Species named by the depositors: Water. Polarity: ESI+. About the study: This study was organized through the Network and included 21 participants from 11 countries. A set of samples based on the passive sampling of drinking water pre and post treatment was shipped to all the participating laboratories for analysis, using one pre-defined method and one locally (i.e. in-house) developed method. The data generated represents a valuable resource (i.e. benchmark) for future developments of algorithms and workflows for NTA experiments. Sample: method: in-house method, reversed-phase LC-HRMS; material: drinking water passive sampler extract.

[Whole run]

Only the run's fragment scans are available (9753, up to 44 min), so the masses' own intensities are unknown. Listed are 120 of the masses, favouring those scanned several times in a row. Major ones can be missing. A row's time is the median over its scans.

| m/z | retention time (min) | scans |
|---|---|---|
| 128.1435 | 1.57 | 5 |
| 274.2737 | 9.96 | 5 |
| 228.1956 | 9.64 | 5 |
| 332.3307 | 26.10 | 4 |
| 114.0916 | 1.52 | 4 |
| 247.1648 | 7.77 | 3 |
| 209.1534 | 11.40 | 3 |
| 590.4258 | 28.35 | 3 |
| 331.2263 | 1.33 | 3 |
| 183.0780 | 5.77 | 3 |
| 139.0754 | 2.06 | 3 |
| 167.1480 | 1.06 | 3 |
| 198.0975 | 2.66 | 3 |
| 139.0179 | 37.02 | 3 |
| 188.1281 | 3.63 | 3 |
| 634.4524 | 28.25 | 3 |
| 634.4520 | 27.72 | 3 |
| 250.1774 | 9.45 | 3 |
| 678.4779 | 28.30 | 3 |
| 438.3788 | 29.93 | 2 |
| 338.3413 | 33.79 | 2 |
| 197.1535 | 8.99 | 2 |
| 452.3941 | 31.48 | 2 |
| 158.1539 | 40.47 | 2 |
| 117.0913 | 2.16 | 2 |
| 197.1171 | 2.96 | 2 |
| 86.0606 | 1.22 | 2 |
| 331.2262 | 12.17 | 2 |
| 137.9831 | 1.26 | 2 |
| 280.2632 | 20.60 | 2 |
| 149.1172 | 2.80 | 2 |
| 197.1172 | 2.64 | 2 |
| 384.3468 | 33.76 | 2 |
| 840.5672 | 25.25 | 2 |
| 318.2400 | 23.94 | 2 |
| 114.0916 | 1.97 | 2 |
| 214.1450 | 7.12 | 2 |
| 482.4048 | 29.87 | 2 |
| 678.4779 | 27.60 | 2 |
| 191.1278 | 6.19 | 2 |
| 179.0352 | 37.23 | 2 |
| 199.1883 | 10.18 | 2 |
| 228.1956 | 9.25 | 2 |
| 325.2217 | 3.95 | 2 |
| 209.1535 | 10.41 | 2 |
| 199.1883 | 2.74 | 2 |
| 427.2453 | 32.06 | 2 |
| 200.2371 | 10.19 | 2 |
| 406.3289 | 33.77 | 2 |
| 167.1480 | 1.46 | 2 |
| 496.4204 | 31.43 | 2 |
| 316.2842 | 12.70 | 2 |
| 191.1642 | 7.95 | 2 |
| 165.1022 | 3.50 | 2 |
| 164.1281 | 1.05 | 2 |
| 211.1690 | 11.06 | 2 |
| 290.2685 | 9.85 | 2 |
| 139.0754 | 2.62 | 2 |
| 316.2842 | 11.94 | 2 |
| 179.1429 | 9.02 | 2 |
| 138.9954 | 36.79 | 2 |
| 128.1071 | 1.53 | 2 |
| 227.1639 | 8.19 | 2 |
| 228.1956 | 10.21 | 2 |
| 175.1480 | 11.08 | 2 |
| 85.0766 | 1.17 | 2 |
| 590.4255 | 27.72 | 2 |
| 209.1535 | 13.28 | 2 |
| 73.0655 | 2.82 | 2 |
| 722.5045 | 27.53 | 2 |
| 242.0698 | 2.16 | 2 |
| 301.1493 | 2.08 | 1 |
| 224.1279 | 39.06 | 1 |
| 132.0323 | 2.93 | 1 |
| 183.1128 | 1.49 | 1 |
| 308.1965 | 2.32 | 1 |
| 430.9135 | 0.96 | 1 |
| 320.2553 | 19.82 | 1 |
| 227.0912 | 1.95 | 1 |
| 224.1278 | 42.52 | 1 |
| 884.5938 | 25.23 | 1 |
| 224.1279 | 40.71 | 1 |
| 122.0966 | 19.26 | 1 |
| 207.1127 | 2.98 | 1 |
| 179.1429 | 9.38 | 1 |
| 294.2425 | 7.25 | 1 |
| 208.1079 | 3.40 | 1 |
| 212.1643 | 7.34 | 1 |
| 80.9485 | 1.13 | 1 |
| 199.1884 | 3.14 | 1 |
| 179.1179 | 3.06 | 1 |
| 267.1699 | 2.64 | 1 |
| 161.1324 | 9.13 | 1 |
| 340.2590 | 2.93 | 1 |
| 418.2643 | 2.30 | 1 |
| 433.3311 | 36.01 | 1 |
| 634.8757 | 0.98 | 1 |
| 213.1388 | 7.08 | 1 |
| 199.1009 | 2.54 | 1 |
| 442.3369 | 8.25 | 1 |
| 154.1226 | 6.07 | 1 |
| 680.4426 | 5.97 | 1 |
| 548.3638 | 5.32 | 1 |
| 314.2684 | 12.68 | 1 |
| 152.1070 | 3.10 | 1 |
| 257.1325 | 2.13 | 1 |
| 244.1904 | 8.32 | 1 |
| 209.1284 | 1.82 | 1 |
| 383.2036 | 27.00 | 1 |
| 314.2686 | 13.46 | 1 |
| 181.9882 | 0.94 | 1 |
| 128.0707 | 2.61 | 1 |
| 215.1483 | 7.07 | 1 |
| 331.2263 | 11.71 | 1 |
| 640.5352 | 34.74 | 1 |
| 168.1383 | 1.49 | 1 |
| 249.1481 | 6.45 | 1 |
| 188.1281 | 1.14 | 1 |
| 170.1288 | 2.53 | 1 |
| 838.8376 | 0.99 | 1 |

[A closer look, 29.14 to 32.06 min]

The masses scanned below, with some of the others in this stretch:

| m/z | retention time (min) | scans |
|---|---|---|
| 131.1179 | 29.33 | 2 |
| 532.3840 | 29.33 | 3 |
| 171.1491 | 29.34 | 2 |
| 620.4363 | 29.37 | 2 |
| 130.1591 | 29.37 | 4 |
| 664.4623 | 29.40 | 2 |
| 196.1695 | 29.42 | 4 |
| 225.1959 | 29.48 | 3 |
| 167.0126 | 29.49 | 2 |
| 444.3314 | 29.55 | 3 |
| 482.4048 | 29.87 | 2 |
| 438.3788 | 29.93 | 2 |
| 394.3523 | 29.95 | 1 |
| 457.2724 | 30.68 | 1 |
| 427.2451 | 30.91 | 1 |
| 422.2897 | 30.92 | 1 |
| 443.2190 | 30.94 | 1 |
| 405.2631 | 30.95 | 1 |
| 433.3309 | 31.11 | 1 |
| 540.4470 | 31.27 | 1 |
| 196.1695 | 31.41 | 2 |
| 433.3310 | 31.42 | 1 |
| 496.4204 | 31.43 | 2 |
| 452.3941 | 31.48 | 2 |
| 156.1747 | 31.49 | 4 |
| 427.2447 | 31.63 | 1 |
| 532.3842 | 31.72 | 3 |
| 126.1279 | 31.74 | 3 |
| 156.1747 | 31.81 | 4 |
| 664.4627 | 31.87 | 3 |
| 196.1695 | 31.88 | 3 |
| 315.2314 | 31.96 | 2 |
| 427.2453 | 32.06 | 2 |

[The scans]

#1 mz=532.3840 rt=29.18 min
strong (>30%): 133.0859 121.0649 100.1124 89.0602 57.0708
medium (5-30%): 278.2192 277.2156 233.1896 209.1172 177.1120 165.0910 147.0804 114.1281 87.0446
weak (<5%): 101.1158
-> The ion is C28H54NO8+. Estimated probability 1.00. Class: Benzene and substituted derivatives.
Peak formulas, by exact mass: m/z 57.0708 C4H9+; m/z 87.0446 C4H7O2+; m/z 121.0649 C8H9O+; m/z 147.0804 C10H11O+; m/z 165.0910 C10H13O2+; m/z 209.1172 C12H17O3+; m/z 233.1896 C16H25O+; m/z 277.2156 C18H29O2+

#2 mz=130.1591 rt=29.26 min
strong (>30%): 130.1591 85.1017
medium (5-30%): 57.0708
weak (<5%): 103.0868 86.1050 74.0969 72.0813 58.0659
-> The ion is C8H20N+. Estimated probability 0.97. Class: Organonitrogen compounds.
Peak formulas, by exact mass: m/z 57.0708 C4H9+ (loss of C4H11N); m/z 58.0659 C3H8N+ (loss of C5H12); m/z 72.0813 C4H10N+ (loss of C4H10); m/z 74.0969 C4H12N+ (loss of C4H8); m/z 85.1017 C6H13+ (loss of C2H7N); m/z 130.1591 precursor

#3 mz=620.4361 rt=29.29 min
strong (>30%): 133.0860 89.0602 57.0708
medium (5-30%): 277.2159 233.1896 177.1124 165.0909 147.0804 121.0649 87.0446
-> C32H62NO10+; most likely C32H58O10 as [M+NH4]+. No structure assigned. Estimated probability 0.98.
Peak formulas, by exact mass: m/z 57.0708 C4H9+; m/z 87.0446 C4H7O2+; m/z 89.0602 C4H9O2+; m/z 121.0649 C8H9O+; m/z 133.0860 C6H13O3+; m/z 147.0804 C10H11O+; m/z 165.0909 C10H13O2+; m/z 177.1124 C8H17O4+; m/z 233.1896 C16H25O+; m/z 277.2159 C18H29O2+
Structure candidates for C32H58O10 [M+NH4]+, most likely first: Igepal CA, CC(C)(C)CC(C)(C)c1ccc(OCCOCCOCCOCCOCCOCCOCCOCCOCCO)cc1: 0.48; CCCCCCCCc1ccc(OCCOCCOCCOCCOCCOCCOCCOCCOCCO)cc1: 0.10; other: 0.42

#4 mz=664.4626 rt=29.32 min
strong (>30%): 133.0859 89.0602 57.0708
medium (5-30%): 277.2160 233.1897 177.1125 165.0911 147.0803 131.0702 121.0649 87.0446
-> C34H66NO11+; most likely C34H62O11 as [M+NH4]+. No structure assigned. Estimated probability 0.98.
Peak formulas, by exact mass: m/z 57.0708 C4H9+; m/z 87.0446 C4H7O2+; m/z 89.0602 C4H9O2+; m/z 121.0649 C8H9O+; m/z 131.0702 C6H11O3+; m/z 133.0859 C6H13O3+; m/z 147.0803 C10H11O+; m/z 165.0911 C10H13O2+; m/z 177.1125 C8H17O4+; m/z 233.1897 C16H25O+; m/z 277.2160 C18H29O2+
Structure candidates for C34H62O11 [M+NH4]+, most likely first: Oxtoxynol-10, CC(C)(C)CC(C)(C)c1ccc(OCCOCCOCCOCCOCCOCCOCCOCCOCCOCCO)cc1: 0.48; CCCCCCCCc1ccc(OCCOCCOCCOCCOCCOCCOCCOCCOCCOCCO)cc1: 0.10; other: 0.42

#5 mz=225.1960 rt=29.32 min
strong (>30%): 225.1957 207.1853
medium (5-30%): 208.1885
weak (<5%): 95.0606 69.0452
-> C13H25N2O+; most likely C13H24N2O as [M+H]+. No structure assigned. Estimated probability 0.96.
Peak formulas, by exact mass: m/z 69.0452 C3H5N2+ (loss of C10H20O); m/z 95.0606 C5H7N2+ (loss of C8H18O); m/z 207.1853 C13H23N2+ (loss of H2O); m/z 225.1957 precursor
Structure candidates for C13H24N2O [M+H]+, most likely first: 1-(1H-imidazol-2-yl)decan-1-ol, CCCCCCCCCC(O)c1ncc[nH]1: 0.36; 1-(1H-imidazol-2-yl)decan-2-ol, CCCCCCCCC(O)Cc1ncc[nH]1: 0.12; CCCCCCCCCC(O)c1cnc[nH]1 (in silico): 0.04; other: 0.48

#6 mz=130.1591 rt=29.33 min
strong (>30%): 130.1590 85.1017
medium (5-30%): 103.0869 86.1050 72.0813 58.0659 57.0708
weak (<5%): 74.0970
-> The ion is C8H20N+. Estimated probability 0.97. Class: Organonitrogen compounds. Possibly formed in the source.
Peak formulas, by exact mass: m/z 57.0708 C4H9+ (loss of C4H11N); m/z 58.0659 C3H8N+ (loss of C5H12); m/z 72.0813 C4H10N+ (loss of C4H10); m/z 74.0970 C4H12N+ (loss of C4H8); m/z 85.1017 C6H13+ (loss of C2H7N); m/z 130.1590 precursor

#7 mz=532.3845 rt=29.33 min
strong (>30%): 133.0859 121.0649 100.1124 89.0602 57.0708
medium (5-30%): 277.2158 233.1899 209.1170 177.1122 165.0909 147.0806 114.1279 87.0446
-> The ion is C28H54NO8+. Estimated probability 1.00. Class: Benzene and substituted derivatives.
Peak formulas, by exact mass: m/z 57.0708 C4H9+; m/z 87.0446 C4H7O2+; m/z 121.0649 C8H9O+; m/z 147.0806 C10H11O+; m/z 165.0909 C10H13O2+; m/z 209.1170 C12H17O3+; m/z 233.1899 C16H25O+; m/z 277.2158 C18H29O2+

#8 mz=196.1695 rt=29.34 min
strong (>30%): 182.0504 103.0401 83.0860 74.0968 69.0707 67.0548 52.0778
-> Tentative composition C12H22NO+. Estimated probability 0.76.
Peak formulas, by exact mass: m/z 67.0548 C5H7+ (loss of C7H15NO); m/z 69.0707 C5H9+ (loss of C7H13NO); m/z 74.0968 C4H12N+ (loss of C8H10O); m/z 83.0860 C6H11+ (loss of C6H11NO)
Structure candidates for C12H21NO [M+H]+, most likely first: cyclohexyl(piperidin-1-yl)methanone, O=C(C1CCCCC1)N1CCCCC1: 0.08; 1-azacyclotridec-3-en-2-one, O=C1C=CCCCCCCCCCN1: 0.03; other: 0.89

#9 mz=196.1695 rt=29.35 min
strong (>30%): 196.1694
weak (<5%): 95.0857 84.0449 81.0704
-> The ion is C12H22NO+. Estimated probability 1.00.
Peak formulas, by exact mass: m/z 81.0704 C6H9+ (loss of C6H13NO); m/z 84.0449 C4H6NO+ (loss of C8H16); m/z 95.0857 C7H11+ (loss of C5H11NO); m/z 196.1694 precursor

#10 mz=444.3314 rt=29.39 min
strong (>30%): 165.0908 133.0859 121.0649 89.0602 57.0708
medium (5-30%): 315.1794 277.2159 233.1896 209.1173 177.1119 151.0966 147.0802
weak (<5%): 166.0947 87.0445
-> Likely CC(C)(C)CC(C)(C)c1ccc(OCCOCCOCCOCCOCCO)cc1 (C24H42O6, [M+NH4]+). Estimated probability 0.75. Class: Benzene and substituted derivatives.
Peak formulas, by exact mass: m/z 57.0708 C4H9+; m/z 87.0445 C4H7O2+; m/z 121.0649 C8H9O+; m/z 147.0802 C10H11O+; m/z 151.0966 C6H15O4+; m/z 165.0908 C10H13O2+; m/z 209.1173 C12H17O3+; m/z 233.1896 C16H25O+; m/z 315.1794 C16H27O6+ (loss of C8H19N)
Structure candidates for C24H42O6 [M+NH4]+, most likely first: CC(C)(C)CC(C)(C)c1ccc(OCCOCCOCCOCCOCCO)cc1: 0.75; other: 0.25

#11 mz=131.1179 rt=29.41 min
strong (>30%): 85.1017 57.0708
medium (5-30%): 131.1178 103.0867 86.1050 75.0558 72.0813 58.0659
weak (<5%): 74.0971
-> C6H15N2O+; most likely C6H14N2O as [M+H]+. No structure assigned.

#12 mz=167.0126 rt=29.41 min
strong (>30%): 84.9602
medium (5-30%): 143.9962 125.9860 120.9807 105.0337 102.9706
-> Reads as inorganic or metal-containing ion. Estimated probability 0.80.

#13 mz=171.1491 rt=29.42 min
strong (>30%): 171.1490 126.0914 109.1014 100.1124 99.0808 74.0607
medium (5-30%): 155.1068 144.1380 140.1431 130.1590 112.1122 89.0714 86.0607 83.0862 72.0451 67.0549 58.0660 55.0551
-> C9H19N2O+; most likely C9H18N2O as [M+H]+. No structure assigned. Estimated probability 0.87.
Peak formulas, by exact mass: m/z 55.0551 C4H7+ (loss of C5H12N2O); m/z 58.0660 C3H8N+ (loss of C6H11NO); m/z 67.0549 C5H7+ (loss of C4H12N2O); m/z 72.0451 C3H6NO+ (loss of C6H13N); m/z 74.0607 C3H8NO+ (loss of C6H11N); m/z 83.0862 C6H11+ (loss of C3H8N2O); m/z 86.0607 C4H8NO+ (loss of C5H11N); m/z 89.0714 C3H9N2O+ (loss of C6H10); m/z 99.0808 C6H11O+ (loss of C3H8N2); m/z 100.1124 C6H14N+ (loss of C3H5NO); m/z 109.1014 C8H13+ (loss of CH6N2O); m/z 112.1122 C7H14N+ (loss of C2H5NO); m/z 126.0914 C7H12NO+ (loss of C2H7N); m/z 144.1380 C8H18NO+ (loss of HCN); m/z 171.1490 precursor

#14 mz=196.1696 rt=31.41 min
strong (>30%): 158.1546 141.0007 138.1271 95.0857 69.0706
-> The ion is C12H22NO+. Estimated probability 0.98.
Peak formulas, by exact mass: m/z 69.0706 C5H9+ (loss of C7H13NO); m/z 95.0857 C7H11+ (loss of C5H11NO); m/z 138.1271 C9H16N+ (loss of C3H6O); m/z 158.1546 C9H20NO+ (loss of C3H2)

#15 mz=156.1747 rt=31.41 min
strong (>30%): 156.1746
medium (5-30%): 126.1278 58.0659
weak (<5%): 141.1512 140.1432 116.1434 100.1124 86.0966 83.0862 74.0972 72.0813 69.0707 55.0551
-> The ion is C10H22N+. Estimated probability 1.00.
Peak formulas, by exact mass: m/z 55.0551 C4H7+ (loss of C6H15N); m/z 58.0659 C3H8N+ (loss of C7H14); m/z 69.0707 C5H9+ (loss of C5H13N); m/z 72.0813 C4H10N+ (loss of C6H12); m/z 74.0972 C4H12N+ (loss of C6H10); m/z 83.0862 C6H11+ (loss of C4H11N); m/z 86.0966 C5H12N+ (loss of C5H10); m/z 100.1124 C6H14N+ (loss of C4H8); m/z 116.1434 C7H18N+ (loss of C3H4); m/z 126.1278 C8H16N+ (loss of C2H6); m/z 140.1432 C9H18N+ (loss of CH4); m/z 156.1746 precursor
Structure candidates for C10H22N [M]+, most likely first: 1,1,4,4-tetramethylazepan-1-ium, CC1(C)CCC[N+](C)(C)CC1: 0.10; 1,1,2,2,3,3-hexamethylpyrrolidin-1-ium, CC1(C)CC[N+](C)(C)C1(C)C: 0.04; other: 0.86

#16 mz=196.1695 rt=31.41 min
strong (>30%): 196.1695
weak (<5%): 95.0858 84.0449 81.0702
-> The ion is C12H22NO+. Estimated probability 1.00.
Peak formulas, by exact mass: m/z 81.0702 C6H9+ (loss of C6H13NO); m/z 84.0449 C4H6NO+ (loss of C8H16); m/z 95.0858 C7H11+ (loss of C5H11NO); m/z 196.1695 precursor

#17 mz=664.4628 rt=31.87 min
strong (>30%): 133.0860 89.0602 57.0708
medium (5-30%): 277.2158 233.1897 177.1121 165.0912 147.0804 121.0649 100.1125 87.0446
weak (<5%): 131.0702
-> C34H66NO11+; most likely C34H62O11 as [M+NH4]+. No structure assigned. Estimated probability 0.98.
Peak formulas, by exact mass: m/z 57.0708 C4H9+; m/z 87.0446 C4H7O2+; m/z 89.0602 C4H9O2+; m/z 121.0649 C8H9O+; m/z 131.0702 C6H11O3+; m/z 133.0860 C6H13O3+; m/z 147.0804 C10H11O+; m/z 165.0912 C10H13O2+; m/z 177.1121 C8H17O4+; m/z 233.1897 C16H25O+; m/z 277.2158 C18H29O2+
Structure candidates for C34H62O11 [M+NH4]+, most likely first: Oxtoxynol-10, CC(C)(C)CC(C)(C)c1ccc(OCCOCCOCCOCCOCCOCCOCCOCCOCCOCCO)cc1: 0.48; CCCCCCCCc1ccc(OCCOCCOCCOCCOCCOCCOCCOCCOCCOCCO)cc1: 0.10; other: 0.42

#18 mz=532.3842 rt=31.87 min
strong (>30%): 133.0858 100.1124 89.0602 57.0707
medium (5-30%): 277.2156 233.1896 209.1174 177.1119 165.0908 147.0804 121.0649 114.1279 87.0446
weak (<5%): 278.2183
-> The ion is C28H54NO8+. Estimated probability 1.00. Class: Benzene and substituted derivatives.
Peak formulas, by exact mass: m/z 57.0707 C4H9+; m/z 87.0446 C4H7O2+; m/z 121.0649 C8H9O+; m/z 147.0804 C10H11O+; m/z 165.0908 C10H13O2+; m/z 209.1174 C12H17O3+; m/z 233.1896 C16H25O+; m/z 277.2156 C18H29O2+

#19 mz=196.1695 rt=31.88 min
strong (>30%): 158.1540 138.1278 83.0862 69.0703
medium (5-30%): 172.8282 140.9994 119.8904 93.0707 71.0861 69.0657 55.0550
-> The ion is C12H22NO+. Estimated probability 0.99.
Peak formulas, by exact mass: m/z 55.0550 C4H7+ (loss of C8H15NO); m/z 69.0703 C5H9+ (loss of C7H13NO); m/z 71.0861 C5H11+ (loss of C7H11NO); m/z 83.0862 C6H11+ (loss of C6H11NO); m/z 93.0707 C7H9+ (loss of C5H13NO); m/z 138.1278 C9H16N+ (loss of C3H6O); m/z 158.1540 C9H20NO+ (loss of C3H2)

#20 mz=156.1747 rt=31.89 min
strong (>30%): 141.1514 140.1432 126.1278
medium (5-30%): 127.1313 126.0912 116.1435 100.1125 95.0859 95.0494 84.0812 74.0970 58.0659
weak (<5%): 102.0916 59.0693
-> The ion is C10H22N+. Estimated probability 0.98.
Peak formulas, by exact mass: m/z 58.0659 C3H8N+ (loss of C7H14); m/z 74.0970 C4H12N+ (loss of C6H10); m/z 84.0812 C5H10N+ (loss of C5H12); m/z 100.1125 C6H14N+ (loss of C4H8); m/z 116.1435 C7H18N+ (loss of C3H4); m/z 126.1278 C8H16N+ (loss of C2H6); m/z 140.1432 C9H18N+ (loss of CH4)

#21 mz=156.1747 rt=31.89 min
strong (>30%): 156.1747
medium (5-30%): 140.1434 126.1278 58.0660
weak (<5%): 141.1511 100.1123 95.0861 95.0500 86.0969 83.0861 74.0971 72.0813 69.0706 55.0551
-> The ion is C10H22N+. Estimated probability 1.00.
Peak formulas, by exact mass: m/z 55.0551 C4H7+ (loss of C6H15N); m/z 58.0660 C3H8N+ (loss of C7H14); m/z 69.0706 C5H9+ (loss of C5H13N); m/z 72.0813 C4H10N+ (loss of C6H12); m/z 74.0971 C4H12N+ (loss of C6H10); m/z 83.0861 C6H11+ (loss of C4H11N); m/z 86.0969 C5H12N+ (loss of C5H10); m/z 100.1123 C6H14N+ (loss of C4H8); m/z 126.1278 C8H16N+ (loss of C2H6); m/z 140.1434 C9H18N+ (loss of CH4); m/z 156.1747 precursor
Structure candidates for C10H22N [M]+, most likely first: 1,1,4,4-tetramethylazepan-1-ium, CC1(C)CCC[N+](C)(C)CC1: 0.10; 1,1,2,2,3,3-hexamethylpyrrolidin-1-ium, CC1(C)CC[N+](C)(C)C1(C)C: 0.04; other: 0.86

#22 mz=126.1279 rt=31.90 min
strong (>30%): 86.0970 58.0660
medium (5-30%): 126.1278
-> The ion is C8H16N+. Possibly formed in the source. Estimated probability 0.97.
Peak formulas, by exact mass: m/z 58.0660 C3H8N+ (loss of C5H8); m/z 86.0970 C5H12N+ (loss of C3H4); m/z 126.1278 precursor

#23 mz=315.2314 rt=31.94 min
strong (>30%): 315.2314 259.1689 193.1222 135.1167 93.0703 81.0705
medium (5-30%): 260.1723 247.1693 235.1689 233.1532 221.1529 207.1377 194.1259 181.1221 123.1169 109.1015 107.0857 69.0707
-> C21H31O2+; most likely C21H30O2 as [M+H]+. No structure assigned. Estimated probability 0.95.
Peak formulas, by exact mass: m/z 69.0707 C5H9+; m/z 81.0705 C6H9+; m/z 93.0703 C7H9+; m/z 107.0857 C8H11+; m/z 109.1015 C8H13+; m/z 123.1169 C9H15+ (loss of C12H16O2); m/z 135.1167 C10H15+ (loss of C11H16O2); m/z 181.1221 C11H17O2+ (loss of C10H14); m/z 193.1222 C12H17O2+ (loss of C9H14); m/z 207.1377 C13H19O2+ (loss of C8H12); m/z 221.1529 C14H21O2+ (loss of C7H10); m/z 233.1532 C15H21O2+ (loss of C6H10); m/z 235.1689 C15H23O2+ (loss of C6H8); m/z 247.1693 C16H23O2+ (loss of C5H8); m/z 259.1689 C17H23O2+ (loss of C4H8); m/z 315.2314 precursor
Structure candidates for C21H30O2 [M+H]+, most likely first: delta9-Tetrahydrocannabinol, CCCCCc1cc(O)c2c(c1)OC(C)(C)C1CCC(C)=CC21: 0.21; Cannabidiol, C=C(C)C1CCC(C)=CC1c1c(O)cc(CCCCC)cc1O: 0.19; Isotetrahydrocannabinol, C=C(C)C1CCC2(C)CC1c1c(O)cc(CCCCC)cc1O2: 0.04; C=C(C)C1CCC=C(C)C1c1c(O)cc(CCCCC)cc1O: 0.04; CC=CC1CCC(C)=CC1c1c(O)cc(CCCCC)cc1O: 0.04; other: 0.48

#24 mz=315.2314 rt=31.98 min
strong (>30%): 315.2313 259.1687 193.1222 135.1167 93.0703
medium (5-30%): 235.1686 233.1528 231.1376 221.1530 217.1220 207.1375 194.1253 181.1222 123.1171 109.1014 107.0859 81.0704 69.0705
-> C21H31O2+; most likely C21H30O2 as [M+H]+. No structure assigned. Estimated probability 0.95.
Peak formulas, by exact mass: m/z 69.0705 C5H9+; m/z 81.0704 C6H9+; m/z 93.0703 C7H9+; m/z 107.0859 C8H11+; m/z 109.1014 C8H13+; m/z 123.1171 C9H15+ (loss of C12H16O2); m/z 135.1167 C10H15+ (loss of C11H16O2); m/z 181.1222 C11H17O2+ (loss of C10H14); m/z 193.1222 C12H17O2+ (loss of C9H14); m/z 207.1375 C13H19O2+ (loss of C8H12); m/z 217.1220 C14H17O2+ (loss of C7H14); m/z 221.1530 C14H21O2+ (loss of C7H10); m/z 231.1376 C15H19O2+ (loss of C6H12); m/z 233.1528 C15H21O2+ (loss of C6H10); m/z 235.1686 C15H23O2+ (loss of C6H8); m/z 259.1687 C17H23O2+ (loss of C4H8); m/z 315.2313 precursor
Structure candidates for C21H30O2 [M+H]+, most likely first: delta9-Tetrahydrocannabinol, CCCCCc1cc(O)c2c(c1)OC(C)(C)C1CCC(C)=CC21: 0.21; Cannabidiol, C=C(C)C1CCC(C)=CC1c1c(O)cc(CCCCC)cc1O: 0.19; Isotetrahydrocannabinol, C=C(C)C1CCC2(C)CC1c1c(O)cc(CCCCC)cc1O2: 0.04; C=C(C)C1CCC=C(C)C1c1c(O)cc(CCCCC)cc1O: 0.04; CC=CC1CCC(C)=CC1c1c(O)cc(CCCCC)cc1O: 0.04; other: 0.48

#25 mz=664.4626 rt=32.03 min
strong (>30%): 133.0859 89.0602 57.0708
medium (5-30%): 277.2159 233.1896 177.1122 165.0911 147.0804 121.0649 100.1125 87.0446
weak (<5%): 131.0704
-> C34H66NO11+; most likely C34H62O11 as [M+NH4]+. No structure assigned. Estimated probability 0.98.
Peak formulas, by exact mass: m/z 57.0708 C4H9+; m/z 87.0446 C4H7O2+; m/z 89.0602 C4H9O2+; m/z 121.0649 C8H9O+; m/z 131.0704 C6H11O3+; m/z 133.0859 C6H13O3+; m/z 147.0804 C10H11O+; m/z 165.0911 C10H13O2+; m/z 177.1122 C8H17O4+; m/z 233.1896 C16H25O+; m/z 277.2159 C18H29O2+
Structure candidates for C34H62O11 [M+NH4]+, most likely first: Oxtoxynol-10, CC(C)(C)CC(C)(C)c1ccc(OCCOCCOCCOCCOCCOCCOCCOCCOCCOCCO)cc1: 0.48; CCCCCCCCc1ccc(OCCOCCOCCOCCOCCOCCOCCOCCOCCOCCO)cc1: 0.10; other: 0.42

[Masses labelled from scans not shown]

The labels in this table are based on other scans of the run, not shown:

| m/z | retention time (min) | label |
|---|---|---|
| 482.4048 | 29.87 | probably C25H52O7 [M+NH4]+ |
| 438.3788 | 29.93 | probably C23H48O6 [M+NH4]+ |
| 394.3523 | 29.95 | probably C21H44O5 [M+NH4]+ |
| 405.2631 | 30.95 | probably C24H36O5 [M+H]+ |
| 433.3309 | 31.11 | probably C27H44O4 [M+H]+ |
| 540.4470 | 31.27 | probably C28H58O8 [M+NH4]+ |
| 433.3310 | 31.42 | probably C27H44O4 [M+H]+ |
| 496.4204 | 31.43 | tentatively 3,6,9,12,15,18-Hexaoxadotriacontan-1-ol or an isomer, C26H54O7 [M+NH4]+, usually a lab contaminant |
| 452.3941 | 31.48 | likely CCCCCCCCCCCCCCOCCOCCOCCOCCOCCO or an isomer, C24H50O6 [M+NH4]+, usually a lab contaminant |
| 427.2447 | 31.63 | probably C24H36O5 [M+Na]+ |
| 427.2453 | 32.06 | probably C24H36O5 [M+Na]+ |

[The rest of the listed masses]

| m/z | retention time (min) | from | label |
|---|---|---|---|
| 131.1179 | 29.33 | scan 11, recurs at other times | probably C6H14N2O [M+H]+ (perhaps background, or a peak's tail) |
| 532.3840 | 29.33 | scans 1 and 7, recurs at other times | C28H54NO8+ (perhaps background, or a peak's tail) |
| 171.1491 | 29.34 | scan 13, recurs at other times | probably C9H18N2O [M+H]+ (perhaps background, or a peak's tail) |
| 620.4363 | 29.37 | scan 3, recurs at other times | probably C32H58O10 [M+NH4]+ (perhaps background, or a peak's tail) |
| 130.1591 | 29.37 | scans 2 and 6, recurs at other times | C8H20N+ (perhaps background, or a peak's tail) |
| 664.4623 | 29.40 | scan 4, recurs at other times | probably C34H62O11 [M+NH4]+ (perhaps background, or a peak's tail) |
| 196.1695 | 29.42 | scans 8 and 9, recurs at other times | tentatively C12H22NO+ (perhaps background, or a peak's tail) |
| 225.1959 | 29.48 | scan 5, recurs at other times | probably C13H24N2O [M+H]+ (perhaps background, or a peak's tail) |
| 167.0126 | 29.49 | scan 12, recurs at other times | probably an inorganic or metal-containing ion (perhaps background, or a peak's tail) |
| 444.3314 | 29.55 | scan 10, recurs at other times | likely CC(C)(C)CC(C)(C)c1ccc(OCCOCCOCCOCCOCCO)cc1, C24H42O6 [M+NH4]+, usually a lab contaminant (perhaps background, or a peak's tail) |
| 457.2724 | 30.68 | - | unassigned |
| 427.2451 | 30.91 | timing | probably [M+Na]+ of the molecule that gives 405.2631 (C24H36O5) |
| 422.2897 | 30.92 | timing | probably [M+NH4]+ of the molecule that gives 405.2631 (C24H36O5) |
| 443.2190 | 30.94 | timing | probably [M+K]+ of the molecule that gives 405.2631 (C24H36O5) |
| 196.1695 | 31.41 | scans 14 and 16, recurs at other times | C12H22NO+ (perhaps background, or a peak's tail) |
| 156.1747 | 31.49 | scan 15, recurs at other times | C10H22N+ (perhaps background, or a peak's tail) |
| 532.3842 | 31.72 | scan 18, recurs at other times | C28H54NO8+ (perhaps background, or a peak's tail) |
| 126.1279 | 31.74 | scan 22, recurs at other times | probably C8H16N+ (perhaps background, or a peak's tail) |
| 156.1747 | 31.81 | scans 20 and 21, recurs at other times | C10H22N+ (perhaps background, or a peak's tail) |
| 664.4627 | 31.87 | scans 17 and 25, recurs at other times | probably C34H62O11 [M+NH4]+ (perhaps background, or a peak's tail) |
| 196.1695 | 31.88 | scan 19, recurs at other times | C12H22NO+ (perhaps background, or a peak's tail) |
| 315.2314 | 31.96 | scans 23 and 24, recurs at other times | probably C21H30O2 [M+H]+ (perhaps background, or a peak's tail) |

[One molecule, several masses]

- At 30.95 min, 4 masses probably come from one molecule, C24H36O5: 405.2631 [M+H]+, 427.2451 [M+Na]+, 422.2897 [M+NH4]+ and 443.2190 [M+K]+.